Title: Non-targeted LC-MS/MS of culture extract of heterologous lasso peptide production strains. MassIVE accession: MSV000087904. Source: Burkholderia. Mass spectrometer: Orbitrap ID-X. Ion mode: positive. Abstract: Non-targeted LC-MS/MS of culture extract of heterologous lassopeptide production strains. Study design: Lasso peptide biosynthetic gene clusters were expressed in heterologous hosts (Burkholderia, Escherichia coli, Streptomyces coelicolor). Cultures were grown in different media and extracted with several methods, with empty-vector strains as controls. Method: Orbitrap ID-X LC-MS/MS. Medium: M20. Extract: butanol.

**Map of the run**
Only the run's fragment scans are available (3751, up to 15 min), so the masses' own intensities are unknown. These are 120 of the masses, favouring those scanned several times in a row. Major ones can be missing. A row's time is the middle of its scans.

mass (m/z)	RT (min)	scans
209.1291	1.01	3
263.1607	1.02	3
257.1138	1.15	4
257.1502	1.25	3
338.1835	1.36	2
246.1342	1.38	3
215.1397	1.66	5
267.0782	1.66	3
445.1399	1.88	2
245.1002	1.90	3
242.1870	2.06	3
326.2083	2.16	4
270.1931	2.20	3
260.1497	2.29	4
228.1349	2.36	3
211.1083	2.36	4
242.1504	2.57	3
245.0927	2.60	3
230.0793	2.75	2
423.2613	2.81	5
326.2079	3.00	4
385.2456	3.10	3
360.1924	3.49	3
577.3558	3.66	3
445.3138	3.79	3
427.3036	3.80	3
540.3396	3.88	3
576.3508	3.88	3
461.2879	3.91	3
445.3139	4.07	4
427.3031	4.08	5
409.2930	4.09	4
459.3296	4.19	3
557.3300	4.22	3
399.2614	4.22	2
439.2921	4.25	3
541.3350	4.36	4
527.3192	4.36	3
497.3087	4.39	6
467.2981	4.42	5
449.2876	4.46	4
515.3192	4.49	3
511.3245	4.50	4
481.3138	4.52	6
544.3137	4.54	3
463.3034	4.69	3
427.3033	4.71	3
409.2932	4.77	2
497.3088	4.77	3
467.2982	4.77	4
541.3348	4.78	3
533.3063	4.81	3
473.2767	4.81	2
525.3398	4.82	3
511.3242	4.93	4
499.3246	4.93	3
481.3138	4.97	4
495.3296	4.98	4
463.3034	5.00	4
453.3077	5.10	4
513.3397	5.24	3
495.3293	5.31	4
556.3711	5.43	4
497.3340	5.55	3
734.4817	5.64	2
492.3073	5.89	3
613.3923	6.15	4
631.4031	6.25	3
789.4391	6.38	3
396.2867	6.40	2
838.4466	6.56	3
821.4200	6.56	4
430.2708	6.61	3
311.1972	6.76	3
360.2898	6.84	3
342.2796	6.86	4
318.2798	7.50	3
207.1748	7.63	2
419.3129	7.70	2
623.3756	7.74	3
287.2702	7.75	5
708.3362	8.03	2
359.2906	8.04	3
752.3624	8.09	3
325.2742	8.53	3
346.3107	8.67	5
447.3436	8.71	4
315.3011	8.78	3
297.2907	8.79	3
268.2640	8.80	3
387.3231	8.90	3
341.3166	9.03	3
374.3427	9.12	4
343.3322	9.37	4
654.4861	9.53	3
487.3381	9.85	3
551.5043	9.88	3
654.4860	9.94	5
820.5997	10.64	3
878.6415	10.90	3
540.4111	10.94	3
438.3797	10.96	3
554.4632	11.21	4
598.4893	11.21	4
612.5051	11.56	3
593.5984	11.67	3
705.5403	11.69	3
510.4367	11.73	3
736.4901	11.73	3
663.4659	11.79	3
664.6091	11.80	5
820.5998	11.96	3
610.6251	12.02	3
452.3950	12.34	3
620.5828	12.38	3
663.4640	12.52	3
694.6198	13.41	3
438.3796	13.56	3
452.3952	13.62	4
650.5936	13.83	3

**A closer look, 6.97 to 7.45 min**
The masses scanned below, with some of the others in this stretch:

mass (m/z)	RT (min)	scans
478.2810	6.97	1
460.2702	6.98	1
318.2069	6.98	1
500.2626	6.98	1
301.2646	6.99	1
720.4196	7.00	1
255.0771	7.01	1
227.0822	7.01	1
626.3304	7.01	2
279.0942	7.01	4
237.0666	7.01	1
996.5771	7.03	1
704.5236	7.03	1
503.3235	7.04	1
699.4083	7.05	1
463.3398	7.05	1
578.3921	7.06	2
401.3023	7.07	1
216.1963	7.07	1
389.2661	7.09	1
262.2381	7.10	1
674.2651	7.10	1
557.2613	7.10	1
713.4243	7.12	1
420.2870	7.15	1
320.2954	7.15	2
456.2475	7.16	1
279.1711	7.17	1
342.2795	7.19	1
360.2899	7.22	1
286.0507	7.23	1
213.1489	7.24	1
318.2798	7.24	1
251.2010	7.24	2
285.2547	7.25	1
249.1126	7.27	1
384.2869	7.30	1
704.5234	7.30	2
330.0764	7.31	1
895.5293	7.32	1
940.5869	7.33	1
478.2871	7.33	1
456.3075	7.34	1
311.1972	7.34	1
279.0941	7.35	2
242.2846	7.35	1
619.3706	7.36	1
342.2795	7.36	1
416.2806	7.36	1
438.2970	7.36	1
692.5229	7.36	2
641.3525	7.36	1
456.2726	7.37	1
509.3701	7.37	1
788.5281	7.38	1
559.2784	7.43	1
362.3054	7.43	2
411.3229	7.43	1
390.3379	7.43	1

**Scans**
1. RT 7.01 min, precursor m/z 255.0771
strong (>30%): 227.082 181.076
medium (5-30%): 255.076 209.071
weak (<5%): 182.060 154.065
Likely formula C14H10N2O3 ([M+H]+, ion C14H11N2O3+). (p = 1.00).
Annotated peaks:
  255.076 = C14H11N2O3+ (precursor)
  227.082 = C13H11N2O2+ (loss of CO)
  209.071 = C13H9N2O+ (loss of CH2O2)
  181.076 = C12H9N2+ (loss of C2H2O3)
  154.065 = C11H8N+
Structure candidates for C14H10N2O3 [M+H]+, most likely first:
  9H-Pyrido(3,4-b)indole-3-carboxylic acid, 1-acetyl-, CC(=O)c1nc(C(=O)O)cc2c1[nH]c1ccccc12: 15%
  O=C(O)c1cc2c([nH]c3ccccc32)c(C=CO)n1 (in silico): 5%
  5-methyl-4-oxo-1H-1,10-phenanthroline-2-carboxylic acid, Cc1cc2cccnc2c2[nH]c(C(=O)O)cc(=O)c12: 3%
  other: 77%

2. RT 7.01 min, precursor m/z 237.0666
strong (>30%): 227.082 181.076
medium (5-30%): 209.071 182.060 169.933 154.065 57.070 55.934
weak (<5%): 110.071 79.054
Ion formula C14H9N2O2+; adduct and structure open. (p = 0.94).
Annotated peaks:
  209.071 = C13H9N2O+ (loss of CO)
  182.060 = C12H8NO+ (loss of C2HNO)
  181.076 = C12H9N2+ (loss of C2O2)
  154.065 = C11H8N+ (loss of C3HNO2)

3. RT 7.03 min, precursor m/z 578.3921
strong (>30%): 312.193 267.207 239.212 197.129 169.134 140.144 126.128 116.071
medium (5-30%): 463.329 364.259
Likely formula C30H51N5O6 ([M+H]+, ion C30H52N5O6+). (p = 0.97). Likely class: Polypeptides.
Annotated peaks:
  463.329 = C25H43N4O4+
  364.259 = C20H34N3O3+
  312.193 = C15H26N3O4+
  267.207 = C15H27N2O2+
  239.212 = C14H27N2O+
  197.129 = C10H17N2O2+
  169.134 = C9H17N2O+
  140.144 = C9H18N+
  126.128 = C8H16N+
  116.071 = C5H10NO2+

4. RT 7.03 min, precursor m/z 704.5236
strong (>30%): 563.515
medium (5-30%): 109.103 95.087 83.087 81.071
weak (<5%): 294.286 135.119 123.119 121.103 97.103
Ion formula C38H75NO8P+; adduct and structure open. (p = 0.91). Likely class: Glycerophospholipids.
Annotated peaks:
  563.515 = C33H72O4P+

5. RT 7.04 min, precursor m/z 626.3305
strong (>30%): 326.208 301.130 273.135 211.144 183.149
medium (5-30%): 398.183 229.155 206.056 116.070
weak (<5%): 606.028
Likely formula C31H43N7O7 ([M+H]+, ion C31H44N7O7+). (p = 0.82).
Annotated peaks:
  398.183 = C20H24N5O4+
  301.130 = C15H17N4O3+
  273.135 = C14H17N4O2+
  229.155 = C11H21N2O3+
  211.144 = C11H19N2O2+
  206.056 = C9H8N3O3+
  183.149 = C10H19N2O+
  116.070 = C5H10NO2+

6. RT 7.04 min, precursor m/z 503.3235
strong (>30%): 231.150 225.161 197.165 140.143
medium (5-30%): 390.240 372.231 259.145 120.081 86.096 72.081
Tentative composition C27H43N4O5+. (p = 0.64).
Annotated peaks:
  259.145 = C15H19N2O2+
  231.150 = C14H19N2O+
  225.161 = C12H21N2O2+
  197.165 = C11H21N2O+
  140.143 = C9H18N+
  120.081 = C8H10N+
  86.096 = C5H12N+
  72.081 = C4H10N+

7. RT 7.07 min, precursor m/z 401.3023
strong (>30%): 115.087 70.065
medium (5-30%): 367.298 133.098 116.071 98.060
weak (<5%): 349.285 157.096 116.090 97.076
Likely formula C21H40N2O5 ([M+H]+, ion C21H41N2O5+). (p = 0.97).
Annotated peaks:
  133.098 = C5H13N2O2+
  116.071 = C5H10NO2+
  115.087 = C5H11N2O+
  98.060 = C5H8NO+
  70.065 = C4H8N+

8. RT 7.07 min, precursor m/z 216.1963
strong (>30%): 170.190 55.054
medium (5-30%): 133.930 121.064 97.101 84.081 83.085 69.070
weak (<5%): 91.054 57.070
Likely formula C12H25NO2 ([M+H]+, ion C12H26NO2+). (p = 0.98). Likely class: Carboxylic acids and derivatives.
Annotated peaks:
  170.190 = C11H24N+ (loss of CH2O2)
  97.101 = C7H13+
  91.054 = C7H7+
  84.081 = C5H10N+
  83.085 = C6H11+
  69.070 = C5H9+
  57.070 = C4H9+
  55.054 = C4H7+
Structure candidates for C12H25NO2 [M+H]+, most likely first:
  2-aminododecanoic acid, CCCCCCCCCCC(N)C(=O)O: 46%
  CC(C)CCCCCCCC(N)C(=O)O (in silico): 8%
  other: 46%

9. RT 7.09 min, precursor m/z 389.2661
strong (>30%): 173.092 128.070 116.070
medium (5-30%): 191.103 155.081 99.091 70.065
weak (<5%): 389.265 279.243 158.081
Likely formula C19H36N2O6 ([M+H]+, ion C19H37N2O6+). (p = 0.99). Likely class: Carboxylic acids and derivatives.
Annotated peaks:
  389.265 = C19H37N2O6+ (precursor)
  191.103 = C7H15N2O4+
  173.092 = C7H13N2O3+
  155.081 = C7H11N2O2+
  128.070 = C6H10NO2+
  116.070 = C5H10NO2+
  99.091 = C5H11N2+
  70.065 = C4H8N+

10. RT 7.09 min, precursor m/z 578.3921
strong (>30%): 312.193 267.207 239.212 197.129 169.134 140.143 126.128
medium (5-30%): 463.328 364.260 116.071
Likely formula C30H51N5O6 ([M+H]+, ion C30H52N5O6+). (p = 0.97). Likely class: Polypeptides.
Annotated peaks:
  463.328 = C25H43N4O4+
  364.260 = C20H34N3O3+
  312.193 = C15H26N3O4+
  267.207 = C15H27N2O2+
  239.212 = C14H27N2O+
  197.129 = C10H17N2O2+
  169.134 = C9H17N2O+
  140.143 = C9H18N+
  126.128 = C8H16N+
  116.071 = C5H10NO2+

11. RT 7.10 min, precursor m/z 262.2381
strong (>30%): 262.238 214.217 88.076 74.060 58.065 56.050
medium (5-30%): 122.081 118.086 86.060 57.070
Ion formula C14H32NO3+; adduct and structure open. (p = 0.98).
Annotated peaks:
  262.238 = C14H32NO3+ (precursor)
  214.217 = C13H28NO+ (loss of CH4O2)
  122.081 = C4H12NO3+
  118.086 = C5H12NO2+
  88.076 = C4H10NO+
  86.060 = C4H8NO+
  74.060 = C3H8NO+
  58.065 = C3H8N+
  57.070 = C4H9+
  56.050 = C3H6N+

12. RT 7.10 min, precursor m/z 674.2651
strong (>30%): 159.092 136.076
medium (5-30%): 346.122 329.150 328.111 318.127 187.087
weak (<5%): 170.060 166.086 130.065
Ion formula C35H40N5O7S+; adduct and structure open. (p = 0.99). Likely class: Polypeptides.
Annotated peaks:
  187.087 = C11H11N2O+
  159.092 = C10H11N2+
  136.076 = C8H10NO+

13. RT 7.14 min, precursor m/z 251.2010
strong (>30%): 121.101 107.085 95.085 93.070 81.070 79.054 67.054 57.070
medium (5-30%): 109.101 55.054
Likely formula C16H26O2 ([M+H]+, ion C16H27O2+). (p = 0.83).
Annotated peaks:
  121.101 = C9H13+
  109.101 = C8H13+
  107.085 = C8H11+
  95.085 = C7H11+
  93.070 = C7H9+
  81.070 = C6H9+
  79.054 = C6H7+
  67.054 = C5H7+
  57.070 = C4H9+
  55.054 = C4H7+

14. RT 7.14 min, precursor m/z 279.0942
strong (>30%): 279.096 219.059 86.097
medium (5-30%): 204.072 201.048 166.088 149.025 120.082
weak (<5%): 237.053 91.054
Fragments with one fitting formula: 120.082 C8H10N+, 86.097 C5H12N+. Commonly read as 120.082 (phenylalanine immonium), 86.097 (leucine or isoleucine immonium), though other structures fit.

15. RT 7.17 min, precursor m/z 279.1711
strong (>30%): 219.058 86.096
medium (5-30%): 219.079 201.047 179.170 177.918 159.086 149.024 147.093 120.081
Ion formula C15H23N2O3+; adduct and structure open. This scan alone may not settle the call.

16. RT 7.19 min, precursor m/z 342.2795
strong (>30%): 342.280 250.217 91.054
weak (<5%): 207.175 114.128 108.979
Ion formula C23H36NO+; adduct and structure open. (p = 1.00).
Annotated peaks:
  342.280 = C23H36NO+ (precursor)
  250.217 = C16H28NO+ (loss of C7H8)
  91.054 = C7H7+

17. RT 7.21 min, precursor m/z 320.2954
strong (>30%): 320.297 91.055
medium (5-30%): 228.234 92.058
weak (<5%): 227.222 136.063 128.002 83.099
Ion formula C21H38NO+; adduct and structure open. (p = 0.98). Likely class: Benzene and substituted derivatives. This scan alone may not settle the call.
Annotated peaks:
  320.297 = C21H38NO+ (precursor)
  91.055 = C7H7+

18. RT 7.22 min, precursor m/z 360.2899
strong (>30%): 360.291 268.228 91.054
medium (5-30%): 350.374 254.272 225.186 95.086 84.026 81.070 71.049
Ion formula C23H38NO2+; adduct and structure open. (p = 1.00). Likely class: Benzene and substituted derivatives.
Annotated peaks:
  360.291 = C23H38NO2+ (precursor)
  268.228 = C16H30NO2+ (loss of C7H8)
  225.186 = C14H25O2+
  95.086 = C7H11+
  91.054 = C7H7+
  81.070 = C6H9+
  71.049 = C4H7O+

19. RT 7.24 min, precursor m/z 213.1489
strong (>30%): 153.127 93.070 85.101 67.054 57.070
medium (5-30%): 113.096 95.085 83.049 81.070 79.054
Ion formula C12H21O3+; adduct and structure open. (p = 0.99).
Annotated peaks:
  153.127 = C10H17O+ (loss of C2H4O2)
  113.096 = C7H13O+
  95.085 = C7H11+
  93.070 = C7H9+
  85.101 = C6H13+
  83.049 = C5H7O+
  81.070 = C6H9+
  79.054 = C6H7+
  67.054 = C5H7+
  57.070 = C4H9+

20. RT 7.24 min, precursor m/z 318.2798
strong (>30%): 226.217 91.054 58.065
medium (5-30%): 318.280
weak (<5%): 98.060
Ion formula C21H36NO+; adduct and structure open. (p = 1.00). Likely class: Benzene and substituted derivatives.
Annotated peaks:
  318.280 = C21H36NO+ (precursor)
  226.217 = C14H28NO+ (loss of C7H8)
  91.054 = C7H7+
  58.065 = C3H8N+

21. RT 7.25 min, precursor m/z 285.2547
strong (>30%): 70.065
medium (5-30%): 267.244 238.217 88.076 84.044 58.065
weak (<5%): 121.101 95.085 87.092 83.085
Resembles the [M+H]+ spectrum of FA 12:1 amide of ornithine (m/z 313.2486); the precursor differs by -CO. Formula C16H32N2O2, [M+H]+. The formula is firmer than the structure.
Annotated peaks:
  121.101 = C9H13+
  95.085 = C7H11+
  88.076 = C4H10NO+
  87.092 = C4H11N2+
  83.085 = C6H11+
  70.065 = C4H8N+

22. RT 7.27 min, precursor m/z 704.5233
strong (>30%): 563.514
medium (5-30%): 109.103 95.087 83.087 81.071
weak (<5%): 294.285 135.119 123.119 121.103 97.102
Ion formula C38H75NO8P+; adduct and structure open. (p = 0.91). Likely class: Glycerophospholipids.
Annotated peaks:
  563.514 = C33H72O4P+

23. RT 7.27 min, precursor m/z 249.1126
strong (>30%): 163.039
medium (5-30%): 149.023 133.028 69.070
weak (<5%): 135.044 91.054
Likely formula C14H16O4 ([M+H]+, ion C14H17O4+). (p = 0.73). Likely class: Benzene and substituted derivatives.
Annotated peaks:
  163.039 = C9H7O3+ (loss of C5H10O)
  149.023 = C8H5O3+
  135.044 = C8H7O2+
  133.028 = C8H5O2+
  69.070 = C5H9+
Structure candidates for C14H16O4 [M+H]+, most likely first:
  C=C(C)CCOC(=O)c1ccccc1C(=O)OC: 9%
  C=CCCCOC(=O)c1ccccc1C(=O)OC (in silico): 4%
  other: 87%

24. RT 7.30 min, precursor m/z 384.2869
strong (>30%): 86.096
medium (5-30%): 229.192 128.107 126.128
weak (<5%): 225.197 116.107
[M+H]+ of C20H37N3O4: Calpain inhibitor I, CCCCC(C=O)NC(=O)C(CC(C)C)NC(=O)C(CC(C)C)NC(C)=O, or an isomer much like it. (p = 0.97). Likely class: Carboxylic acids and derivatives.
Annotated peaks:
  229.192 = C12H25N2O2+
  225.197 = C13H25N2O+
  128.107 = C7H14NO+
  126.128 = C8H16N+
  116.107 = C6H14NO+
  86.096 = C5H12N+

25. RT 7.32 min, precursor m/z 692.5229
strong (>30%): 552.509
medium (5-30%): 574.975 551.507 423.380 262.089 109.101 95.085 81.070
Tentative composition C37H75NO8P+. (p = 0.87). Likely class: Glycerophospholipids. This scan alone may not settle the call.
Annotated peaks:
  109.101 = C8H13+
  95.085 = C7H11+
  81.070 = C6H9+

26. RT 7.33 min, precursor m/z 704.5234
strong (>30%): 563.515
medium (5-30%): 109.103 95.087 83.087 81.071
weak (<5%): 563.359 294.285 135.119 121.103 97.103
Ion formula C38H75NO8P+; adduct and structure open. (p = 0.91). Likely class: Glycerophospholipids.
Annotated peaks:
  563.515 = C33H72O4P+

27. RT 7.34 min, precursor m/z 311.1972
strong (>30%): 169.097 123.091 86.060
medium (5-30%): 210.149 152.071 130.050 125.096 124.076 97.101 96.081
Tentative composition C16H27N2O4+. (p = 0.82). Likely class: Carboxylic acids and derivatives.
Annotated peaks:
  210.149 = C12H20NO2+
  169.097 = C8H13N2O2+
  152.071 = C8H10NO2+
  130.050 = C5H8NO3+
  124.076 = C7H10NO+
  123.091 = C7H11N2+
  97.101 = C7H13+
  96.081 = C6H10N+
  86.060 = C4H8NO+

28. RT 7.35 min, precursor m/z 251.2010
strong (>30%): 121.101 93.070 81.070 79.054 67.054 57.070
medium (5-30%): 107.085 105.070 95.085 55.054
Likely formula C16H26O2 ([M+H]+, ion C16H27O2+). (p = 0.82).
Annotated peaks:
  121.101 = C9H13+
  107.085 = C8H11+
  105.070 = C8H9+
  95.085 = C7H11+
  93.070 = C7H9+
  81.070 = C6H9+
  79.054 = C6H7+
  67.054 = C5H7+
  57.070 = C4H9+
  55.054 = C4H7+

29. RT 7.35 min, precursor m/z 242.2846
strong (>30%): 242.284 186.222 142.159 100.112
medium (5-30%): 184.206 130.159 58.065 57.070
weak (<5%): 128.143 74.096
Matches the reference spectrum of Tetrabutylammonium. Formula C16H36N, ion [M]+, structure CCCC[N+](CCCC)(CCCC)CCCC. (Organic nitrogen compounds > Organonitrogen compounds).
Annotated peaks:
  242.284 = C16H36N+ (precursor)
  186.222 = C12H28N+ (loss of C4H8)
  184.206 = C12H26N+ (loss of C4H10)
  142.159 = C9H20N+
  130.159 = C8H20N+
  128.143 = C8H18N+
  100.112 = C6H14N+
  74.096 = C4H12N+

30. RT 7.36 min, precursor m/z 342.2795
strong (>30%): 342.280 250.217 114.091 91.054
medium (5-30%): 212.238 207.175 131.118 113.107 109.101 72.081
Ion formula C23H36NO+; adduct and structure open. (p = 1.00).
Annotated peaks:
  342.280 = C23H36NO+ (precursor)
  250.217 = C16H28NO+ (loss of C7H8)
  212.238 = C14H30N+
  207.175 = C14H23O+
  114.091 = C6H12NO+
  109.101 = C8H13+
  91.054 = C7H7+
  72.081 = C4H10N+

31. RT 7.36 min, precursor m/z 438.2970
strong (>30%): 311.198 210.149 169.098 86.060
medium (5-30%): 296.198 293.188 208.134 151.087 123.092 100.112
Tentative composition C23H40N3O5+. (p = 0.81).
Annotated peaks:
  311.198 = C16H27N2O4+
  296.198 = C15H26N3O3+
  210.149 = C12H20NO2+
  208.134 = C12H18NO2+
  169.098 = C8H13N2O2+
  151.087 = C8H11N2O+
  123.092 = C7H11N2+
  100.112 = C6H14N+
  86.060 = C4H8NO+

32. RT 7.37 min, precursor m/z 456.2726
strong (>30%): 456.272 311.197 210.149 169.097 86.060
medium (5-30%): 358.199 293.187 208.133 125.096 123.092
Tentative composition C27H38NO5+. This scan alone may not settle the call. (p = 0.55).
Annotated peaks:
  456.272 = C27H38NO5+ (precursor)
  210.149 = C12H20NO2+
  208.133 = C12H18NO2+
  125.096 = C8H13O+
  86.060 = C4H8NO+

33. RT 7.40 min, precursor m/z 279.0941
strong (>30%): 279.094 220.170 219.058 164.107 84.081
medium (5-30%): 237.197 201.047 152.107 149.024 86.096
Fragments with one fitting formula: 152.107 C9H14NO+, 86.096 C5H12N+, 84.081 C5H10N+. Commonly read as 86.096 (leucine or isoleucine immonium), 84.081 (lysine or pipecolate immonium), though other structures fit.

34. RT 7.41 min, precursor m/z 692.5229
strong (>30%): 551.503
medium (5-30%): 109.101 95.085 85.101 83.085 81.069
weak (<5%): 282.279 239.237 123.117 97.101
[M+H]+ of PE 32:0, C37H74NO8P (rule-based lipid annotation).
Annotated peaks:
  551.503 = C35H67O4+
  282.279 = C18H36NO+
  109.101 = C8H13+
  97.101 = C7H13+
  95.085 = C7H11+
  85.101 = C6H13+
  83.085 = C6H11+
  81.069 = C6H9+

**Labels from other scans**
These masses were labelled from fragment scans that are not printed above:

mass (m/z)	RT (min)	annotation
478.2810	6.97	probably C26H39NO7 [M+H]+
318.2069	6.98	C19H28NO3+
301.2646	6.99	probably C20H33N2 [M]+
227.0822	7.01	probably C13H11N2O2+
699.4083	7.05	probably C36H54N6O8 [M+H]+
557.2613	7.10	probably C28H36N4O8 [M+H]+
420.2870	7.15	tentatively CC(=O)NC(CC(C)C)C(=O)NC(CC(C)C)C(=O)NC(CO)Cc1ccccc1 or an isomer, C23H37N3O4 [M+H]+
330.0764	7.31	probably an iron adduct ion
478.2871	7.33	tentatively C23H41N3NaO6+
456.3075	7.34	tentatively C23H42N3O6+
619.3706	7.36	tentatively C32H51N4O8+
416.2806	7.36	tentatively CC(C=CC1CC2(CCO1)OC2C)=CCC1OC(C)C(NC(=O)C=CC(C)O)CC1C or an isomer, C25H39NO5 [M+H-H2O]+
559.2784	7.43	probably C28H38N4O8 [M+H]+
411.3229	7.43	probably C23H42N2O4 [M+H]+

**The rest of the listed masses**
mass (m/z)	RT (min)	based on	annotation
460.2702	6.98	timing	probably [M+H-H2O]+ of the molecule that gives 478.2810 (C26H39NO7)
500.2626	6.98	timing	probably [M+Na]+ of the molecule that gives 478.2810 (C26H39NO7)
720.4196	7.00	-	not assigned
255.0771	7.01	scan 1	probably C14H10N2O3 [M+H]+
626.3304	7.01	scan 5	probably C31H43N7O7 [M+H]+
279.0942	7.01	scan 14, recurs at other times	not assigned (perhaps background, or a peak's tail)
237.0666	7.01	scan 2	C14H9N2O2+
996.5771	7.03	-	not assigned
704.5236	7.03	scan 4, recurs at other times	C38H75NO8P+ (perhaps background, or a peak's tail)
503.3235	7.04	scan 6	tentatively C27H43N4O5+
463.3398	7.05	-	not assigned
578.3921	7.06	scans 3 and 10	probably C30H51N5O6 [M+H]+
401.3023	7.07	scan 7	probably C21H40N2O5 [M+H]+
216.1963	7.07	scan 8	probably C12H25NO2 [M+H]+
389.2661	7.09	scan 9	probably C19H36N2O6 [M+H]+
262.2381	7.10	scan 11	C14H32NO3+
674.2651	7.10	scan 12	C35H40N5O7S+
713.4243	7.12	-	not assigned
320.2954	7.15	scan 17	probably C21H38NO+
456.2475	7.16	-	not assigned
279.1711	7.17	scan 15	probably C15H23N2O3+
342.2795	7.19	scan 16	C23H36NO+
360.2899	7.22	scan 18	C23H38NO2+
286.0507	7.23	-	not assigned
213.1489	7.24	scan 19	C12H21O3+
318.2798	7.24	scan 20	C21H36NO+
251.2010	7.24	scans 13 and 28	probably C16H26O2 [M+H]+
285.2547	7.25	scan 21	probably C16H32N2O2 [M+H]+
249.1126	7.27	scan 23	probably C14H16O4 [M+H]+
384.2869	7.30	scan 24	Calpain inhibitor I or an isomer, C20H37N3O4 [M+H]+
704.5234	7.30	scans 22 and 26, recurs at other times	C38H75NO8P+ (perhaps background, or a peak's tail)
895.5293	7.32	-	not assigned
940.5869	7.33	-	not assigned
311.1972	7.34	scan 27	tentatively C16H27N2O4+
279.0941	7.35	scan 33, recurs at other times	not assigned (perhaps background, or a peak's tail)
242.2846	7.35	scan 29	putatively Tetrabutylammonium, C16H36N [M]+, usually a lab contaminant
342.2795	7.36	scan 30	C23H36NO+
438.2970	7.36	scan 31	tentatively C23H40N3O5+
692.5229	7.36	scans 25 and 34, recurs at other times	PE 32:0, C37H74NO8P [M+H]+ (perhaps background, or a peak's tail)
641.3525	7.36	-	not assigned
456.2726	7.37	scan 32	tentatively C27H38NO5+
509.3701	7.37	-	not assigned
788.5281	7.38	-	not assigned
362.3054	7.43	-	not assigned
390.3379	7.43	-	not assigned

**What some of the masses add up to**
- At 6.97 min, 3 masses probably come from one molecule, C26H39NO7: 478.2810 [M+H]+, 500.2626 [M+Na]+ and 460.2702 [M+H-H2O]+.